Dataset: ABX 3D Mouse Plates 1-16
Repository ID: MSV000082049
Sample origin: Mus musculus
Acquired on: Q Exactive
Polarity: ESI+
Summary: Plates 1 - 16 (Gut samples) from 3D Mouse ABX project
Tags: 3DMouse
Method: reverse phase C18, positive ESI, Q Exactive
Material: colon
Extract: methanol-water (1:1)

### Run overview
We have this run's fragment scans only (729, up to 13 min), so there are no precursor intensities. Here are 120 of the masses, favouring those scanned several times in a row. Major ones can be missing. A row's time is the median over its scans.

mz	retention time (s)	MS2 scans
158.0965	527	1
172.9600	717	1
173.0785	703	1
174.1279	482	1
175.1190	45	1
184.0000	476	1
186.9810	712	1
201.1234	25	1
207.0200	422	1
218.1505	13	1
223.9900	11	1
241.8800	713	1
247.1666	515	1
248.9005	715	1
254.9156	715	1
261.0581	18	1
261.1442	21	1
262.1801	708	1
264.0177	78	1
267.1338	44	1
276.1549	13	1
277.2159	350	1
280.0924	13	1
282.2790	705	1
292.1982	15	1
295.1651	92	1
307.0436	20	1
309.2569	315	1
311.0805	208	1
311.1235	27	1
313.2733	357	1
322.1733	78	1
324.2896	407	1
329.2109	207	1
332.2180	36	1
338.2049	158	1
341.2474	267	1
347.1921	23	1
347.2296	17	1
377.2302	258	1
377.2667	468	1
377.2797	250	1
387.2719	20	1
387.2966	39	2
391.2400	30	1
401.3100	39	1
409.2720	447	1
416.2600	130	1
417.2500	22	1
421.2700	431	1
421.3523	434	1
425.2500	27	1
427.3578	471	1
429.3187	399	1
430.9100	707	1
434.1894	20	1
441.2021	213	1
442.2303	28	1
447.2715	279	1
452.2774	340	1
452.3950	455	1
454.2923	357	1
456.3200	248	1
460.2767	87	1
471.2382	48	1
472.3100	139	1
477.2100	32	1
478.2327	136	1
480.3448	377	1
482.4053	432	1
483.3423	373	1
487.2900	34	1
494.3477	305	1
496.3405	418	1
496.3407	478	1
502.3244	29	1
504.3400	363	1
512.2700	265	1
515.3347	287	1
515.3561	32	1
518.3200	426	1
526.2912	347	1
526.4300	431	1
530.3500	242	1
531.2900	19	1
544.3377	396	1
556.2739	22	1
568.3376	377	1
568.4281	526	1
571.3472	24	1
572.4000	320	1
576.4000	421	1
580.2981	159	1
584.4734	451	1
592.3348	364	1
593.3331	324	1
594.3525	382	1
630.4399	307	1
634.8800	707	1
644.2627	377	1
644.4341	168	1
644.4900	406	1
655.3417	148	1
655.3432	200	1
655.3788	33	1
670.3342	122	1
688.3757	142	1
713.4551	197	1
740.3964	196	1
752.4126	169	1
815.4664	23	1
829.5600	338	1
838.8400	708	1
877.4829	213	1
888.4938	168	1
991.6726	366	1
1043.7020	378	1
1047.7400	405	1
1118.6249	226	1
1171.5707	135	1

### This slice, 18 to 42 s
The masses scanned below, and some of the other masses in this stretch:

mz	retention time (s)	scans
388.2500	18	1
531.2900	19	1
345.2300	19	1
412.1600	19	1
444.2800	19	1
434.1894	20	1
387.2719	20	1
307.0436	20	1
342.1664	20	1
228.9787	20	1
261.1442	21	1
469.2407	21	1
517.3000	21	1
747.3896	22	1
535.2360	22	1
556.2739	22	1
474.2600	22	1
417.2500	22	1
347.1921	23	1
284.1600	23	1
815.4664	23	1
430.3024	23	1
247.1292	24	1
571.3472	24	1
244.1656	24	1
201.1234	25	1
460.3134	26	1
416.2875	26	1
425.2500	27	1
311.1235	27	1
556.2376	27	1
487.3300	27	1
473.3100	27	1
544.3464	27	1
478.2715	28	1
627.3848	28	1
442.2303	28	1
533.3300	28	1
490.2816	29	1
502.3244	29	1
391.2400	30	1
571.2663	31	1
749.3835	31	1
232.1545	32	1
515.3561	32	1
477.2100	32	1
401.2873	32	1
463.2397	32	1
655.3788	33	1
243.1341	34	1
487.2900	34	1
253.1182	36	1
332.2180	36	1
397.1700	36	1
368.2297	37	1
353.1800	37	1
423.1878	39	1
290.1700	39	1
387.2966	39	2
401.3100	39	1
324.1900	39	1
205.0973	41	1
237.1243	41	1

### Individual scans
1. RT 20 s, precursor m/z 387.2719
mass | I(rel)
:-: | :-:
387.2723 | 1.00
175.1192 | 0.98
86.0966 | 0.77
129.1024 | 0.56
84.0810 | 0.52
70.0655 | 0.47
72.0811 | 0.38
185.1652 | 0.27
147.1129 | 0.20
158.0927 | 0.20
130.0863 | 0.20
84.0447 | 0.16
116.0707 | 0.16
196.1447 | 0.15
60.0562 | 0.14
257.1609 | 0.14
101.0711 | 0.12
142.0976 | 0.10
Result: Tentatively isoleucylvalylarginine, CCC(C)C(N)C(=O)NC(C(=O)NC(CCCN=C(N)N)C(=O)O)C(C)C or a related isomer (C17H34N6O4, [M+H]+).
Annotated peaks:
m/z 70.0655 C4H8N+
m/z 72.0811 C4H10N+
m/z 84.0447 C4H6NO+
m/z 84.0810 C5H10N+
m/z 86.0966 C5H12N+
m/z 101.0711 C4H9N2O+
m/z 116.0707 C5H10NO2+
m/z 129.1024 C6H13N2O+
m/z 130.0863 C6H12NO2+
m/z 142.0976 C6H12N3O+
m/z 147.1129 C6H15N2O2+
m/z 158.0927 C6H12N3O2+
m/z 175.1192 C6H15N4O2+
m/z 185.1652 C10H21N2O+
m/z 196.1447 C10H18N3O+
m/z 257.1609 C11H21N4O3+
m/z 387.2723 precursor
Candidates for C17H34N6O4 [M+H]+, with the chance of each:
19% isoleucylvalylarginine, CCC(C)C(N)C(=O)NC(C(=O)NC(CCCN=C(N)N)C(=O)O)C(C)C
8% leucylvalylarginine, CC(C)CC(N)C(=O)NC(C(=O)NC(CCCNC(=N)N)C(=O)O)C(C)C
5% valylleucylarginine, CC(C)CC(NC(=O)C(N)C(C)C)C(=O)NC(CCCN=C(N)N)C(=O)O
5% VIR, CCC(C)C(NC(=O)C(N)C(C)C)C(=O)NC(CCCN=C(N)N)C(=O)O
63% something else

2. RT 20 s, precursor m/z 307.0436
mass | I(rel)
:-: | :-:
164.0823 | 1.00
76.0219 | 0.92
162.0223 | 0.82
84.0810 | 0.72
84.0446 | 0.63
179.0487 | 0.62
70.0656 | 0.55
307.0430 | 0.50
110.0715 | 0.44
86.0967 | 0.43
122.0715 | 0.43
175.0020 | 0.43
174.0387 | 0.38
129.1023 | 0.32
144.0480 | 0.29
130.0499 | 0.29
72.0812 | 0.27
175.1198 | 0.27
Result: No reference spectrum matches. Formula: undetermined. Losses from the precursor: C5H8O4 to 175.0020. Small ions: 130.0499 C5H8NO3+, 122.0715 C6H8N3+, 110.0715 C5H8N3+, 86.0967 C5H12N+, 84.0810 C5H10N+, 84.0446 C4H6NO+, 72.0812 C4H10N+, 70.0656 C4H8N+.

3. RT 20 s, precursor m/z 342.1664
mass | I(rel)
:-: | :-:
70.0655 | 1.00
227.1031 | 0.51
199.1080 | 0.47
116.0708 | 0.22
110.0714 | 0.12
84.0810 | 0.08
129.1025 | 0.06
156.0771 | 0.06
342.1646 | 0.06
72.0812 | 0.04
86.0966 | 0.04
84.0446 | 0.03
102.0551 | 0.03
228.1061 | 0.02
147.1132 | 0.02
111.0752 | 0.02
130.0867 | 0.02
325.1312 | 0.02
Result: Likely Pro-Glu-Pro, O=C(O)CCC(NC(=O)C1CCCN1)C(=O)N1CCCC1C(=O)O or a close isomer (C15H23N3O6, [M+H]+).
Annotated peaks:
m/z 70.0655 C4H8N+
m/z 84.0810 C5H10N+
m/z 110.0714 C5H8N3+
m/z 116.0708 C5H10NO2+
m/z 129.1025 C6H13N2O+
m/z 156.0771 C6H10N3O2+
m/z 199.1080 C9H15N2O3+
m/z 227.1031 C10H15N2O4+
m/z 342.1646 precursor

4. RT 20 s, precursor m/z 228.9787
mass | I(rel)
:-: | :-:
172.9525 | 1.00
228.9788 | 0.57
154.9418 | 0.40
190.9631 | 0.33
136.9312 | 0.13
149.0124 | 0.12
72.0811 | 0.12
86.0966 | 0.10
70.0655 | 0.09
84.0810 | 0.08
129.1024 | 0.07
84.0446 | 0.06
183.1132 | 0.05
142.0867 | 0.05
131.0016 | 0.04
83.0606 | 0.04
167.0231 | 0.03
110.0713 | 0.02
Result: Likely inorganic or metal-containing ion. A better scan would help confirm this.

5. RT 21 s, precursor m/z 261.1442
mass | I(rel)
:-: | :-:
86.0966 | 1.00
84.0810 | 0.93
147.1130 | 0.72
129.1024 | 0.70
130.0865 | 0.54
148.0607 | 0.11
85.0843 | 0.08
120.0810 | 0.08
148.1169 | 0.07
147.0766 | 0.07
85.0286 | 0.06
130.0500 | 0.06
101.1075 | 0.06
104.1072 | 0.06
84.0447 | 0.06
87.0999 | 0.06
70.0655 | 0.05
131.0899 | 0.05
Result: Ion C11H21N2O5+, likely [M+H]+ of C11H20N2O5; structure open. Class: Carboxylic acids and derivatives.
Annotated peaks:
m/z 70.0655 C4H8N+
m/z 84.0447 C4H6NO+
m/z 84.0810 C5H10N+
m/z 85.0286 C4H5O2+
m/z 86.0966 C5H12N+
m/z 101.1075 C5H13N2+
m/z 104.1072 C5H14NO+
m/z 120.0810 C8H10N+
m/z 129.1024 C6H13N2O+
m/z 130.0500 C5H8NO3+
m/z 130.0865 C6H12NO2+
m/z 147.0766 C5H11N2O3+
m/z 147.1130 C6H15N2O2+
m/z 148.0607 C5H10NO4+
Candidates for C11H20N2O5 [M+H]+, with the chance of each:
16% Isoleucylglutamate, CCC(C)C(N)C(=O)NC(CCC(=O)O)C(=O)O
8% Leu-Glu, CC(C)CC(N)C(=O)NC(CCC(=O)O)C(=O)O
76% something else

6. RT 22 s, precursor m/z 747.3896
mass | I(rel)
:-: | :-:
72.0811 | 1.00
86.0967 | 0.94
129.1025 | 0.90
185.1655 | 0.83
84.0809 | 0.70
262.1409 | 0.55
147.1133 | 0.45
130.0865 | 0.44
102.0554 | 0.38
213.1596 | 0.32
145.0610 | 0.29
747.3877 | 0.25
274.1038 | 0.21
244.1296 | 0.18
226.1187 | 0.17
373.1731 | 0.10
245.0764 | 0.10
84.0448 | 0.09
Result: Tentatively CC(C)CC(NC(=O)C(N)C(C)C)C(=O)NC(CO)C(=O)NCC(=O)NC(CCC(=O)O)C(=O)NC(CC(=O)O)C(=O)NC(CCCCN)C(=O)O or a related isomer (C31H54N8O13, [M+H]+).
Annotated peaks:
m/z 72.0811 C4H10N+
m/z 84.0448 C4H6NO+
m/z 84.0809 C5H10N+
m/z 86.0967 C5H12N+
m/z 102.0554 C4H8NO2+
m/z 129.1025 C6H13N2O+
m/z 130.0865 C6H12NO2+
m/z 145.0610 C5H9N2O3+
m/z 147.1133 C6H15N2O2+
m/z 185.1655 C10H21N2O+
m/z 213.1596 C11H21N2O2+
m/z 226.1187 C10H16N3O3+
m/z 244.1296 C10H18N3O4+
m/z 245.0764 C9H13N2O6+
m/z 274.1038 C10H16N3O6+
m/z 747.3877 precursor
Candidates for C31H54N8O13 [M+H]+, with the chance of each:
33% CC(C)CC(NC(=O)C(N)C(C)C)C(=O)NC(CO)C(=O)NCC(=O)NC(CCC(=O)O)C(=O)NC(CC(=O)O)C(=O)NC(CCCCN)C(=O)O
67% something else

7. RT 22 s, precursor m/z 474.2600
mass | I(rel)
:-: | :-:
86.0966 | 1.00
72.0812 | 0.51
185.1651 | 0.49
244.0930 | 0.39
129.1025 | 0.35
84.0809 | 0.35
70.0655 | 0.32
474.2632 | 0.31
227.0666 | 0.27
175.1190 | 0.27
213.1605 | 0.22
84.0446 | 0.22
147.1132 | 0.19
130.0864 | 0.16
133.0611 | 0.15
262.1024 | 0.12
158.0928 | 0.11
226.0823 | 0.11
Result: Ion C25H36N3O6+, likely [M+H]+ of C25H35N3O6; structure open. A better scan would help confirm this.
Annotated peaks:
m/z 70.0655 C4H8N+
m/z 72.0812 C4H10N+
m/z 84.0446 C4H6NO+
m/z 84.0809 C5H10N+
m/z 86.0966 C5H12N+
m/z 129.1025 C6H13N2O+
m/z 130.0864 C6H12NO2+
m/z 133.0611 C4H9N2O3+
m/z 147.1132 C6H15N2O2+
m/z 158.0928 C6H12N3O2+
m/z 185.1651 C10H21N2O+
m/z 213.1605 C11H21N2O2+
m/z 226.0823 C9H12N3O4+
m/z 227.0666 C9H11N2O5+
m/z 244.0930 C9H14N3O5+
m/z 474.2632 precursor
Candidates for C25H35N3O6 [M+H]+, with the chance of each:
28% CC(C)N(CC(O)COc1ccc(CC(N)=O)cc1)CC(O)COc1ccc(CC(N)=O)cc1
72% something else

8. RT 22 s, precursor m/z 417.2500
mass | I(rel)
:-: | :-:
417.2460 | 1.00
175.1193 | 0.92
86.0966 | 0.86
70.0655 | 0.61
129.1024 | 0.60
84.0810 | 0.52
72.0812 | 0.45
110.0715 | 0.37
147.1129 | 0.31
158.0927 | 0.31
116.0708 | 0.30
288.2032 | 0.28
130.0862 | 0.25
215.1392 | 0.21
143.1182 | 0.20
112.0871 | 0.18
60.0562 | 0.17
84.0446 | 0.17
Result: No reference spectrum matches. Ranked ion formulas (unconfirmed): C22H33N4O4+ 0.87. The first would be C22H32N4O4 as [M+H]+. Under C22H33N4O4+: peaks explained: 215.1392 C10H19N2O3+, 175.1193 C6H15N4O2+, 158.0927 C6H12N3O2+, 147.1129 C6H15N2O2+, 143.1182 C7H15N2O+, 130.0862 C6H12NO2+, 129.1024 C6H13N2O+, 116.0708 C5H10NO2+, 112.0871 C5H10N3+, 110.0715 C5H8N3+, 86.0966 C5H12N+, 84.0810 C5H10N+, 84.0446 C4H6NO+, 72.0812 C4H10N+, 70.0655 C4H8N+.

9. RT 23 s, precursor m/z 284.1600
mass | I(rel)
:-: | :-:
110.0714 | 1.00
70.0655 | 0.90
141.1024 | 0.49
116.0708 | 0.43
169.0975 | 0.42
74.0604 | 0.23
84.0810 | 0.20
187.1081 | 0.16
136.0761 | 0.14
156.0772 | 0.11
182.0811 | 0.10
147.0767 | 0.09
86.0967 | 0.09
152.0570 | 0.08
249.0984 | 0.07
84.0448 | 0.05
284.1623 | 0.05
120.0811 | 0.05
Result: Tentatively Pro-Ala-Pro, CC(NC(=O)C1CCCN1)C(=O)N1CCCC1C(=O)O or a related isomer (C13H21N3O4, [M+H]+).
Annotated peaks:
m/z 70.0655 C4H8N+
m/z 74.0604 C3H8NO+
m/z 84.0448 C4H6NO+
m/z 84.0810 C5H10N+
m/z 86.0967 C5H12N+
m/z 110.0714 C5H8N3+
m/z 116.0708 C5H10NO2+
m/z 120.0811 C8H10N+
m/z 136.0761 C8H10NO+
m/z 141.1024 C7H13N2O+
m/z 147.0767 C5H11N2O3+
m/z 156.0772 C6H10N3O2+
m/z 169.0975 C8H13N2O2+
m/z 182.0811 C9H12NO3+
m/z 187.1081 C8H15N2O3+
m/z 284.1623 precursor

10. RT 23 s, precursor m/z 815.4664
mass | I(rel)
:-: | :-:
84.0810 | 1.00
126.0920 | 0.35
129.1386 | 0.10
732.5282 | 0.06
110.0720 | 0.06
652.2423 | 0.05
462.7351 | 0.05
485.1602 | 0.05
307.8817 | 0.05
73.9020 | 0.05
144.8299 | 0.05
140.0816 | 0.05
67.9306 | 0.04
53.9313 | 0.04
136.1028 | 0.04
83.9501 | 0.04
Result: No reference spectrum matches. Formula: undetermined. Small ions: 129.1386 C7H17N2+, 126.0920 C7H12NO+, 84.0810 C5H10N+.

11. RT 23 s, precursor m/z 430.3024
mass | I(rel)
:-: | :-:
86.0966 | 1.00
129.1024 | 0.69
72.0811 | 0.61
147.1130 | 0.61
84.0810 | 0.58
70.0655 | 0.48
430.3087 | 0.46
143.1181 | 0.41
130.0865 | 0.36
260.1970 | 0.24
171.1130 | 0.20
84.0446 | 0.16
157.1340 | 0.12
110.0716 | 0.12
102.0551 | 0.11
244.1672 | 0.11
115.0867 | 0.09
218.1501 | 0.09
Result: Tentatively CCC(C)C(N)C(=O)NC(C(=O)NC(C)C(=O)NC(CCCCN)C(=O)O)C(C)C or a related isomer (C20H39N5O5, [M+H]+). Class: Polypeptides.
Annotated peaks:
m/z 70.0655 C4H8N+
m/z 72.0811 C4H10N+
m/z 84.0446 C4H6NO+
m/z 84.0810 C5H10N+
m/z 86.0966 C5H12N+
m/z 102.0551 C4H8NO2+
m/z 110.0716 C5H8N3+
m/z 115.0867 C5H11N2O+
m/z 129.1024 C6H13N2O+
m/z 130.0865 C6H12NO2+
m/z 143.1181 C7H15N2O+
m/z 147.1130 C6H15N2O2+
m/z 157.1340 C8H17N2O+
m/z 171.1130 C8H15N2O2+
m/z 218.1501 C9H20N3O3+
m/z 260.1970 C12H26N3O3+

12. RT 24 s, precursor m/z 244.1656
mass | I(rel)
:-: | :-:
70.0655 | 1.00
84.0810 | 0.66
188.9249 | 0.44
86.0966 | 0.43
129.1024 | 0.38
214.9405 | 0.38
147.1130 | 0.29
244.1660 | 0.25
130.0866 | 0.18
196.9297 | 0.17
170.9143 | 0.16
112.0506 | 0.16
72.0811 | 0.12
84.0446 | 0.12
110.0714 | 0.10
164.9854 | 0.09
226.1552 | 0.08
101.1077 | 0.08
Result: Ion C11H22N3O3+, likely [M+H]+ of C11H21N3O3; structure open. Class: Carboxylic acids and derivatives. A better scan would help confirm this.
Annotated peaks:
m/z 70.0655 C4H8N+
m/z 72.0811 C4H10N+
m/z 84.0446 C4H6NO+
m/z 84.0810 C5H10N+
m/z 86.0966 C5H12N+
m/z 101.1077 C5H13N2+
m/z 110.0714 C5H8N3+
m/z 112.0506 C4H6N3O+
m/z 129.1024 C6H13N2O+
m/z 130.0866 C6H12NO2+
m/z 147.1130 C6H15N2O2+
m/z 226.1552 C11H20N3O2+
m/z 244.1660 precursor

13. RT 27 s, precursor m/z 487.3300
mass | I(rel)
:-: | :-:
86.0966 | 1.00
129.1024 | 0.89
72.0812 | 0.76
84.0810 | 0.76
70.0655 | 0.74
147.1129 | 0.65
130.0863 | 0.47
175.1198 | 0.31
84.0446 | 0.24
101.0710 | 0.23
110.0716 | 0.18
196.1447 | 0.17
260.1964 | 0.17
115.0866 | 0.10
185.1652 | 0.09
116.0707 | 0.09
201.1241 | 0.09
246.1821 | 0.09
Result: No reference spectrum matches. Formula: undetermined. Small ions: 147.1129 C6H15N2O2+, 130.0863 C6H12NO2+, 129.1024 C6H13N2O+, 116.0707 C5H10NO2+, 115.0866 C5H11N2O+, 110.0716 C5H8N3+, 101.0710 C4H9N2O+, 86.0966 C5H12N+, 84.0810 C5H10N+, 84.0446 C4H6NO+, 72.0812 C4H10N+, 70.0655 C4H8N+.

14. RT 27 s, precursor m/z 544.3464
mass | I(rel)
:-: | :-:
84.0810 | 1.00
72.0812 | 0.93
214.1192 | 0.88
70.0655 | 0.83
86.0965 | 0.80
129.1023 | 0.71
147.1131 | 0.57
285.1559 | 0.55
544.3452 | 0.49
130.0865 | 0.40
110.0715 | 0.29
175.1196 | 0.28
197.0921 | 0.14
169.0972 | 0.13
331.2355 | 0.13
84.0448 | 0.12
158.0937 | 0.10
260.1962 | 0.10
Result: Tentative composition C24H46N7O7+.
Annotated peaks:
m/z 70.0655 C4H8N+
m/z 72.0812 C4H10N+
m/z 84.0448 C4H6NO+
m/z 84.0810 C5H10N+
m/z 86.0965 C5H12N+
m/z 110.0715 C5H8N3+
m/z 129.1023 C6H13N2O+
m/z 130.0865 C6H12NO2+
m/z 147.1131 C6H15N2O2+
m/z 169.0972 C8H13N2O2+
m/z 175.1196 C6H15N4O2+
m/z 197.0921 C9H13N2O3+
m/z 214.1192 C9H16N3O3+
m/z 285.1559 C12H21N4O4+
m/z 544.3452 precursor

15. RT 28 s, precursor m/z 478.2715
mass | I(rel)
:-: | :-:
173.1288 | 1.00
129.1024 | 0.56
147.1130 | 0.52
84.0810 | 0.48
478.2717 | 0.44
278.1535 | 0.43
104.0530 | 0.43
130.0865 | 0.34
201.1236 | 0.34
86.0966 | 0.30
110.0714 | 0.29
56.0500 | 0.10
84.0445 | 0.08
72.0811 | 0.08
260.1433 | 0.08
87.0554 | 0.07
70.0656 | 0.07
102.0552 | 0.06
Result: Ion C20H40N5O6S+, likely [M+H]+ of C20H39N5O6S; structure open.
Annotated peaks:
m/z 56.0500 C3H6N+
m/z 70.0656 C4H8N+
m/z 72.0811 C4H10N+
m/z 84.0445 C4H6NO+
m/z 84.0810 C5H10N+
m/z 86.0966 C5H12N+
m/z 87.0554 C3H7N2O+
m/z 102.0552 C4H8NO2+
m/z 104.0530 C4H10NS+
m/z 110.0714 C5H8N3+
m/z 129.1024 C6H13N2O+
m/z 130.0865 C6H12NO2+
m/z 147.1130 C6H15N2O2+
m/z 173.1288 C8H17N2O2+
m/z 201.1236 C9H17N2O3+
m/z 278.1535 C11H24N3O3S+
m/z 478.2717 precursor
Candidates for C20H39N5O6S [M+H]+, with the chance of each:
6% CCC(C)C(NC(=O)C(N)CO)C(=O)NC(CCSC)C(=O)NC(CCCCN)C(=O)O (in silico)
4% CSCCC(NC(=O)C(CC(C)C)NC(=O)C(N)CO)C(=O)NC(CCCCN)C(=O)O (in silico)
90% something else

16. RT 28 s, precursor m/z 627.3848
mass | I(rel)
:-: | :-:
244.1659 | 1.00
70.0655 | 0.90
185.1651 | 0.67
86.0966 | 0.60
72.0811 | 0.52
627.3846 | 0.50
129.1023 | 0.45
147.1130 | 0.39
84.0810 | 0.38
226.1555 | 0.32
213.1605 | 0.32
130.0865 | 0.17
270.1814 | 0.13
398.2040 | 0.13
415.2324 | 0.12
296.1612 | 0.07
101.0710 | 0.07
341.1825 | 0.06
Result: Ion C28H51N8O8+, likely [M+H]+ of C28H50N8O8; structure open.
Annotated peaks:
m/z 70.0655 C4H8N+
m/z 72.0811 C4H10N+
m/z 84.0810 C5H10N+
m/z 86.0966 C5H12N+
m/z 101.0710 C4H9N2O+
m/z 129.1023 C6H13N2O+
m/z 130.0865 C6H12NO2+
m/z 147.1130 C6H15N2O2+
m/z 185.1651 C10H21N2O+
m/z 213.1605 C11H21N2O2+
m/z 226.1555 C11H20N3O2+
m/z 244.1659 C11H22N3O3+
m/z 270.1814 C13H24N3O3+
m/z 398.2040 C17H28N5O6+
m/z 415.2324 C21H35O8+
m/z 627.3846 precursor

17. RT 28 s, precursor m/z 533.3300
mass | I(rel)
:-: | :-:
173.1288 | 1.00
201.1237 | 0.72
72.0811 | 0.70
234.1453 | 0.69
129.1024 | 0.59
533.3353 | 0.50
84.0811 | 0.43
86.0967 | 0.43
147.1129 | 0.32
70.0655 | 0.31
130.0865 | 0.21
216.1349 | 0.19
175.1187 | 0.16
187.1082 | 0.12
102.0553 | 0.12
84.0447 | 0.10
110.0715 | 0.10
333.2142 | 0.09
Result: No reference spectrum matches. Ranked ion formulas (unconfirmed): C23H45N6O8+ 0.30. Small ions: 173.1288 C8H17N2O2+, 147.1129 C6H15N2O2+, 130.0865 C6H12NO2+, 129.1024 C6H13N2O+, 110.0715 C5H8N3+, 102.0553 C4H8NO2+, 86.0967 C5H12N+, 84.0811 C5H10N+, 84.0447 C4H6NO+, 72.0811 C4H10N+, 70.0655 C4H8N+.

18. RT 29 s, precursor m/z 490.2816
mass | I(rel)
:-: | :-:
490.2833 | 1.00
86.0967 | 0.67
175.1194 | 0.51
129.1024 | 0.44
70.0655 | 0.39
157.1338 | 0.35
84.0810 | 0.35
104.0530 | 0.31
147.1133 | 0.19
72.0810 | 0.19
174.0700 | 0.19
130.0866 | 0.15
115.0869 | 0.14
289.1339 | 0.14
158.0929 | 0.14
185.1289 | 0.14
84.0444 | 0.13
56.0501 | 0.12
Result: Tentative composition C20H40N7O5S+.
Annotated peaks:
m/z 56.0501 C3H6N+
m/z 70.0655 C4H8N+
m/z 72.0810 C4H10N+
m/z 84.0444 C4H6NO+
m/z 84.0810 C5H10N+
m/z 86.0967 C5H12N+
m/z 104.0530 C4H10NS+
m/z 115.0869 C5H11N2O+
m/z 129.1024 C6H13N2O+
m/z 130.0866 C6H12NO2+
m/z 147.1133 C6H15N2O2+
m/z 157.1338 C8H17N2O+
m/z 158.0929 C6H12N3O2+
m/z 174.0700 C6H12N3OS+
m/z 175.1194 C6H15N4O2+
m/z 185.1289 C9H17N2O2+
m/z 289.1339 C11H21N4O3S+
m/z 490.2833 precursor

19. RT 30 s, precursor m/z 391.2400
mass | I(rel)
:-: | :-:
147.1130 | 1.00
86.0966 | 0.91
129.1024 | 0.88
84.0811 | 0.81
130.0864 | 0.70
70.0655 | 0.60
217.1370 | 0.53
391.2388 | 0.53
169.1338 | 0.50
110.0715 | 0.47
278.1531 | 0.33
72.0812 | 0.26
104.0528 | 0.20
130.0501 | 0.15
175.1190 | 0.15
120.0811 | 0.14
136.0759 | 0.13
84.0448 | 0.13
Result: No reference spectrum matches. Formula: undetermined. Small ions: 169.1338 C9H17N2O+, 147.1130 C6H15N2O2+, 136.0759 C8H10NO+, 130.0864 C6H12NO2+, 130.0501 C5H8NO3+, 129.1024 C6H13N2O+, 120.0811 C8H10N+, 110.0715 C5H8N3+, 86.0966 C5H12N+, 84.0811 C5H10N+, 84.0448 C4H6NO+, 72.0812 C4H10N+, 70.0655 C4H8N+.

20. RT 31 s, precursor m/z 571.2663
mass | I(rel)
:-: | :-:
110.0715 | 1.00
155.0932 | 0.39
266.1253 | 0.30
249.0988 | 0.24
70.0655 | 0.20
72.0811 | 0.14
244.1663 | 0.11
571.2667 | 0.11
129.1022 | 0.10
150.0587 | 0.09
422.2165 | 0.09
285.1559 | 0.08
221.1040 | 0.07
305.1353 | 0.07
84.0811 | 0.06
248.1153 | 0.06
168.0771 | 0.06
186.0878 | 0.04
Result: Tentatively CSCCC(NC(=O)C(NC(=O)CNC(=O)C(CCC(N)=O)NC(=O)C(N)Cc1cnc[nH]1)C(C)C)C(=O)O or a related isomer (C23H38N8O7S, [M+H]+).
Annotated peaks:
m/z 70.0655 C4H8N+
m/z 72.0811 C4H10N+
m/z 84.0811 C5H10N+
m/z 110.0715 C5H8N3+
m/z 129.1022 C6H13N2O+
m/z 150.0587 C5H12NO2S+
m/z 155.0932 C6H11N4O+
m/z 168.0771 C7H10N3O2+
m/z 186.0878 C7H12N3O3+
m/z 221.1040 C10H13N4O2+
m/z 244.1663 C11H22N3O3+
m/z 248.1153 C11H14N5O2+
m/z 249.0988 C11H13N4O3+
m/z 266.1253 C11H16N5O3+
m/z 285.1559 C12H21N4O4+
m/z 571.2667 precursor

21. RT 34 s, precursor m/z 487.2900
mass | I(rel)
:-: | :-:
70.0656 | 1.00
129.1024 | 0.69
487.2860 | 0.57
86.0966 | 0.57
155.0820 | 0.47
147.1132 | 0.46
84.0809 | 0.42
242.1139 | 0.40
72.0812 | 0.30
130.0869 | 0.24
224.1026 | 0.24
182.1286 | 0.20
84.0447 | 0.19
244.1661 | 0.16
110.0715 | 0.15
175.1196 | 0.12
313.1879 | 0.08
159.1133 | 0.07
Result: Ion C21H39N6O7+, likely [M+H]+ of C21H38N6O7; structure open.
Annotated peaks:
m/z 70.0656 C4H8N+
m/z 72.0812 C4H10N+
m/z 84.0447 C4H6NO+
m/z 84.0809 C5H10N+
m/z 86.0966 C5H12N+
m/z 110.0715 C5H8N3+
m/z 129.1024 C6H13N2O+
m/z 130.0869 C6H12NO2+
m/z 147.1132 C6H15N2O2+
m/z 155.0820 C7H11N2O2+
m/z 159.1133 C7H15N2O2+
m/z 175.1196 C6H15N4O2+
m/z 182.1286 C9H16N3O+
m/z 224.1026 C10H14N3O3+
m/z 242.1139 C10H16N3O4+
m/z 244.1661 C11H22N3O3+
m/z 313.1879 C14H25N4O4+
m/z 487.2860 precursor
Candidates for C21H38N6O7 [M+H]+, with the chance of each:
7% CC(C)C(NC(=O)C(CO)NC(=O)C1CCCN1C(=O)CN)C(=O)NC(CCCCN)C(=O)O (in silico)
3% CC(C)C(NC(=O)C(CO)NC(=O)CNC(=O)C1CCCN1)C(=O)NC(CCCCN)C(=O)O (in silico)
90% something else

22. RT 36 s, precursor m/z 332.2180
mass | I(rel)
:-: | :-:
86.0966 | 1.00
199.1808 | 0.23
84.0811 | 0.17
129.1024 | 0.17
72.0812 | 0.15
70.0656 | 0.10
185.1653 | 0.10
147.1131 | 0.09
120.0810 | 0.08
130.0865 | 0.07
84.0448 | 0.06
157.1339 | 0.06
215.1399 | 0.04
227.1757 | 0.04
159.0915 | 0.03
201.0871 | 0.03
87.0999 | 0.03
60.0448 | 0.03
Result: Ion C15H30N3O5+, likely [M+H]+ of C15H29N3O5; structure open.
Annotated peaks:
m/z 70.0656 C4H8N+
m/z 72.0812 C4H10N+
m/z 84.0448 C4H6NO+
m/z 84.0811 C5H10N+
m/z 86.0966 C5H12N+
m/z 120.0810 C8H10N+
m/z 129.1024 C6H13N2O+
m/z 130.0865 C6H12NO2+
m/z 147.1131 C6H15N2O2+
m/z 157.1339 C8H17N2O+
m/z 185.1653 C10H21N2O+
m/z 199.1808 C11H23N2O+
m/z 215.1399 C10H19N2O3+
Candidates for C15H29N3O5 [M+H]+, with the chance of each:
9% Ile-Ile-Ser, CCC(C)C(N)C(=O)NC(C(=O)NC(CO)C(=O)O)C(C)CC
8% Ile-Leu-Ser, CCC(C)C(N)C(=O)NC(CC(C)C)C(=O)NC(CO)C(=O)O
7% Leu-Ile-Ser, CCC(C)C(NC(=O)C(N)CC(C)C)C(=O)NC(CO)C(=O)O
5% Leu-Leu-Ser, CC(C)CC(N)C(=O)NC(CC(C)C)C(=O)NC(CO)C(=O)O
71% something else

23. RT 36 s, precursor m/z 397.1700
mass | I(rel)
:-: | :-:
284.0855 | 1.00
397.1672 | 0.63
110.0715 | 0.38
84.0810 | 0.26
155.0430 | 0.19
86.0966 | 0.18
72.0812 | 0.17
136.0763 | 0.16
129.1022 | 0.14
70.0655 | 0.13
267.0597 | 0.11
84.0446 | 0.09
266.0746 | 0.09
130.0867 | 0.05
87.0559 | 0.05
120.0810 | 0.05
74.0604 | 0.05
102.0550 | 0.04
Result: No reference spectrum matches. Formula: undetermined. Small ions: 136.0763 C8H10NO+, 130.0867 C6H12NO2+, 129.1022 C6H13N2O+, 110.0715 C5H8N3+, 87.0559 C3H7N2O+, 86.0966 C5H12N+, 84.0810 C5H10N+, 84.0446 C4H6NO+, 72.0812 C4H10N+, 70.0655 C4H8N+.

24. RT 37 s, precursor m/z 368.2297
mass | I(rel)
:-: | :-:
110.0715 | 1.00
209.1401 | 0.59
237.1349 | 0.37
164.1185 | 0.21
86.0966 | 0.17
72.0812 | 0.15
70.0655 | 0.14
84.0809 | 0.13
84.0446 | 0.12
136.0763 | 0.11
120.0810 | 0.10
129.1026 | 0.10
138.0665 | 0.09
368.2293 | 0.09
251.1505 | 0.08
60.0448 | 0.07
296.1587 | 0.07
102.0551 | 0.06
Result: Ion C17H30N5O4+, likely [M+H]+ of C17H29N5O4; structure open.
Annotated peaks:
m/z 60.0448 C2H6NO+
m/z 70.0655 C4H8N+
m/z 72.0812 C4H10N+
m/z 84.0446 C4H6NO+
m/z 84.0809 C5H10N+
m/z 86.0966 C5H12N+
m/z 102.0551 C4H8NO2+
m/z 110.0715 C5H8N3+
m/z 120.0810 C8H10N+
m/z 129.1026 C6H13N2O+
m/z 136.0763 C8H10NO+
m/z 138.0665 C6H8N3O+
m/z 164.1185 C9H14N3+
m/z 209.1401 C10H17N4O+
m/z 237.1349 C11H17N4O2+
m/z 251.1505 C12H19N4O2+
m/z 368.2293 precursor
Candidates for C17H29N5O4 [M+H]+, with the chance of each:
17% CCC(C)C(NC(=O)C(NC(=O)C(N)Cc1cnc[nH]1)C(C)C)C(=O)O
6% CC(C)CC(NC(=O)C(NC(=O)C(N)Cc1cnc[nH]1)C(C)C)C(=O)O
77% something else

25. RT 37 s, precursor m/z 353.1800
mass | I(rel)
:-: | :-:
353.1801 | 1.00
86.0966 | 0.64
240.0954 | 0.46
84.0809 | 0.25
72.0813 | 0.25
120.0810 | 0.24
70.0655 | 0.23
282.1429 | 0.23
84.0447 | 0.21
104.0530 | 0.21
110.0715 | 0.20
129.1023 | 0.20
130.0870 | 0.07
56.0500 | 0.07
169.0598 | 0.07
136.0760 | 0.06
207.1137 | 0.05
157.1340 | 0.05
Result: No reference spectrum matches. Formula: undetermined. Small ions: 157.1340 C8H17N2O+, 136.0760 C8H10NO+, 130.0870 C6H12NO2+, 129.1023 C6H13N2O+, 120.0810 C8H10N+, 110.0715 C5H8N3+, 86.0966 C5H12N+, 84.0809 C5H10N+, 84.0447 C4H6NO+, 72.0813 C4H10N+, 70.0655 C4H8N+, 56.0500 C3H6N+.

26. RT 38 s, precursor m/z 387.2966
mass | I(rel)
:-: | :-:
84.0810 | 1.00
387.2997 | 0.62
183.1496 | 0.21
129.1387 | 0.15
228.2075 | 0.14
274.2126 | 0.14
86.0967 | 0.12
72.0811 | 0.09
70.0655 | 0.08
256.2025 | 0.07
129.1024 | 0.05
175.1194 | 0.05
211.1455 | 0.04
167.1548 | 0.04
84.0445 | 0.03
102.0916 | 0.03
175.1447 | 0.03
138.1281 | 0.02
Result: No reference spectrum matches. Ranked ion formulas (unconfirmed): C19H39N4O4+ 0.60. The first would be C19H38N4O4 as [M+H]+. Under C19H39N4O4+: assigned ions: 274.2126 C13H28N3O3+, 256.2025 C13H26N3O2+, 228.2075 C12H26N3O+, 183.1496 C10H19N2O+, 175.1194 C6H15N4O2+, 129.1387 C7H17N2+, 129.1024 C6H13N2O+, 86.0967 C5H12N+, 84.0810 C5H10N+, 72.0811 C4H10N+, 70.0655 C4H8N+.

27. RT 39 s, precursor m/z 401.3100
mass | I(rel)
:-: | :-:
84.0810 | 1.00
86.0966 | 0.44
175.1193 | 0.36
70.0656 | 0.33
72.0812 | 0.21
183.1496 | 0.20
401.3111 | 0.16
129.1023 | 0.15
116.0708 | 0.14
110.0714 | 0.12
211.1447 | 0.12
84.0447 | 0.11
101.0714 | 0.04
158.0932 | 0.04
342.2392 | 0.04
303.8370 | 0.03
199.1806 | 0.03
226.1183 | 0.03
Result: Tentative composition C20H41N4O4+.
Annotated peaks:
m/z 70.0656 C4H8N+
m/z 72.0812 C4H10N+
m/z 84.0447 C4H6NO+
m/z 84.0810 C5H10N+
m/z 86.0966 C5H12N+
m/z 110.0714 C5H8N3+
m/z 116.0708 C5H10NO2+
m/z 129.1023 C6H13N2O+
m/z 175.1193 C6H15N4O2+
m/z 183.1496 C10H19N2O+
m/z 211.1447 C11H19N2O2+
m/z 401.3111 precursor

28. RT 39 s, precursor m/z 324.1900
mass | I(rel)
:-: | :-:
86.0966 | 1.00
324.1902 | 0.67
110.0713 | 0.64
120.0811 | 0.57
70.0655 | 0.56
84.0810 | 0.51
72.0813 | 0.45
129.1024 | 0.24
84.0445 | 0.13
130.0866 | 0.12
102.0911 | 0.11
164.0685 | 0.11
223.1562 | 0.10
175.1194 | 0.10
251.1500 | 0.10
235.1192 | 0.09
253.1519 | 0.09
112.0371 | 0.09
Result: Tentative composition C14H27N3NaO4+.
Annotated peaks:
m/z 70.0655 C4H8N+
m/z 72.0813 C4H10N+
m/z 84.0445 C4H6NO+
m/z 84.0810 C5H10N+
m/z 86.0966 C5H12N+
m/z 102.0911 C5H12NO+
m/z 110.0713 C5H8N3+
m/z 112.0371 C3H7NNaO2+
m/z 120.0811 C8H10N+
m/z 129.1024 C6H13N2O+
m/z 130.0866 C6H12NO2+
m/z 164.0685 C7H11NNaO2+
m/z 223.1562 C13H21NO2+•
m/z 253.1519 C11H22N2NaO3+
m/z 324.1902 precursor

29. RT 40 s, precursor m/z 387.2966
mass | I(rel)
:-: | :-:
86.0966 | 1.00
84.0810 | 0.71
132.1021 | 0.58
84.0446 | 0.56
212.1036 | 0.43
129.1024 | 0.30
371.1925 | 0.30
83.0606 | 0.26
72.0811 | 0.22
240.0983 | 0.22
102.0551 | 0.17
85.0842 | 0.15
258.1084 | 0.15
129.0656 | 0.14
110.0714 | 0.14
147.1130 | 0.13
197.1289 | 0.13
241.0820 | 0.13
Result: Ion C19H39N4O4+, likely [M+H]+ of C19H38N4O4; structure open. A better scan would help confirm this.
Annotated peaks:
m/z 72.0811 C4H10N+
m/z 83.0606 C4H7N2+
m/z 84.0446 C4H6NO+
m/z 84.0810 C5H10N+
m/z 86.0966 C5H12N+
m/z 102.0551 C4H8NO2+
m/z 110.0714 C5H8N3+
m/z 129.0656 C5H9N2O2+
m/z 129.1024 C6H13N2O+
m/z 132.1021 C6H14NO2+
m/z 147.1130 C6H15N2O2+
m/z 197.1289 C10H17N2O2+
m/z 212.1036 C9H14N3O3+

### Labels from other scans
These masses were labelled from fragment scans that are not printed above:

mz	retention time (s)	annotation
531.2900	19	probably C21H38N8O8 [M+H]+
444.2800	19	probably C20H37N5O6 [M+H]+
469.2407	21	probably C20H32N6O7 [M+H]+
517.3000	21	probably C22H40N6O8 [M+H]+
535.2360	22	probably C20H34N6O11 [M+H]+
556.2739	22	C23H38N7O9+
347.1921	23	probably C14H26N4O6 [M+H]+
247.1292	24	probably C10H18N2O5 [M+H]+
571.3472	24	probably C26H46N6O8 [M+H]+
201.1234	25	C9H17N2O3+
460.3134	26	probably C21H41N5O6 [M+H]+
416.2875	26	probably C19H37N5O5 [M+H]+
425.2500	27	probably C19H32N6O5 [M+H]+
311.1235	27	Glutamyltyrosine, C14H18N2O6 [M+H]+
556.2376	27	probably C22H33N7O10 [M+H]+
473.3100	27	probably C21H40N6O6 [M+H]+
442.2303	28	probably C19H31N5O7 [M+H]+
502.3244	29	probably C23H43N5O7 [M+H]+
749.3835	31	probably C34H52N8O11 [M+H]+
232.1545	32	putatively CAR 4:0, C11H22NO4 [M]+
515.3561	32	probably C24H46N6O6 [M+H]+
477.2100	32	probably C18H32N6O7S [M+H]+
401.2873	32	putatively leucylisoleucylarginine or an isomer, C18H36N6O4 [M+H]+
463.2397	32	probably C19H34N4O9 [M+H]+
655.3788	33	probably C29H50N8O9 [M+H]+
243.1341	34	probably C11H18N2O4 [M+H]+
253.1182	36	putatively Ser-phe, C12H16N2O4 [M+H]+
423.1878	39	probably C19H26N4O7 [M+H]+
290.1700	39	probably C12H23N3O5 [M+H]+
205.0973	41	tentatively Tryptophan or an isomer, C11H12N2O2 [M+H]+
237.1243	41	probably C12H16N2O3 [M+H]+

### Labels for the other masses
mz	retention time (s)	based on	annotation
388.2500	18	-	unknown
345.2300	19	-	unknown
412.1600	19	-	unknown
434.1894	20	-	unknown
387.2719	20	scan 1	tentatively isoleucylvalylarginine or an isomer, C17H34N6O4 [M+H]+
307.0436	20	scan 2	unknown
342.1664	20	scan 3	likely Pro-Glu-Pro or an isomer, C15H23N3O6 [M+H]+
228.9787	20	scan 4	probably an inorganic or metal-containing ion
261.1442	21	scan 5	probably C11H20N2O5 [M+H]+
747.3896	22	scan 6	tentatively CC(C)CC(NC(=O)C(N)C(C)C)C(=O)NC(CO)C(=O)NCC(=O)NC(CCC(=O)O)C(=O)NC(CC(=O)O)C(=O)NC(CCCCN)C(=O)O or an isomer, C31H54N8O13 [M+H]+
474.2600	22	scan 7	probably C25H35N3O6 [M+H]+
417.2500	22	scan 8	unknown
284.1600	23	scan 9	tentatively Pro-Ala-Pro or an isomer, C13H21N3O4 [M+H]+
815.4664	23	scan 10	unknown
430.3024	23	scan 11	tentatively CCC(C)C(N)C(=O)NC(C(=O)NC(C)C(=O)NC(CCCCN)C(=O)O)C(C)C or an isomer, C20H39N5O5 [M+H]+
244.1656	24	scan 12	probably C11H21N3O3 [M+H]+
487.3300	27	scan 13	unknown
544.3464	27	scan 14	tentatively C24H46N7O7+
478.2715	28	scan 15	probably C20H39N5O6S [M+H]+
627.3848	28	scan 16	probably C28H50N8O8 [M+H]+
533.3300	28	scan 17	unknown
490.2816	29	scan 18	tentatively C20H40N7O5S+
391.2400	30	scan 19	unknown
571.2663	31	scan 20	tentatively CSCCC(NC(=O)C(NC(=O)CNC(=O)C(CCC(N)=O)NC(=O)C(N)Cc1cnc[nH]1)C(C)C)C(=O)O or an isomer, C23H38N8O7S [M+H]+
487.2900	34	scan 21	probably C21H38N6O7 [M+H]+
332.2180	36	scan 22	probably C15H29N3O5 [M+H]+
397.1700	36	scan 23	unknown
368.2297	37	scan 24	probably C17H29N5O4 [M+H]+
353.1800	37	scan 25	unknown
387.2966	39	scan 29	probably C19H38N4O4 [M+H]+
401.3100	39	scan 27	tentatively C20H41N4O4+
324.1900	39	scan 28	tentatively C14H27N3NaO4+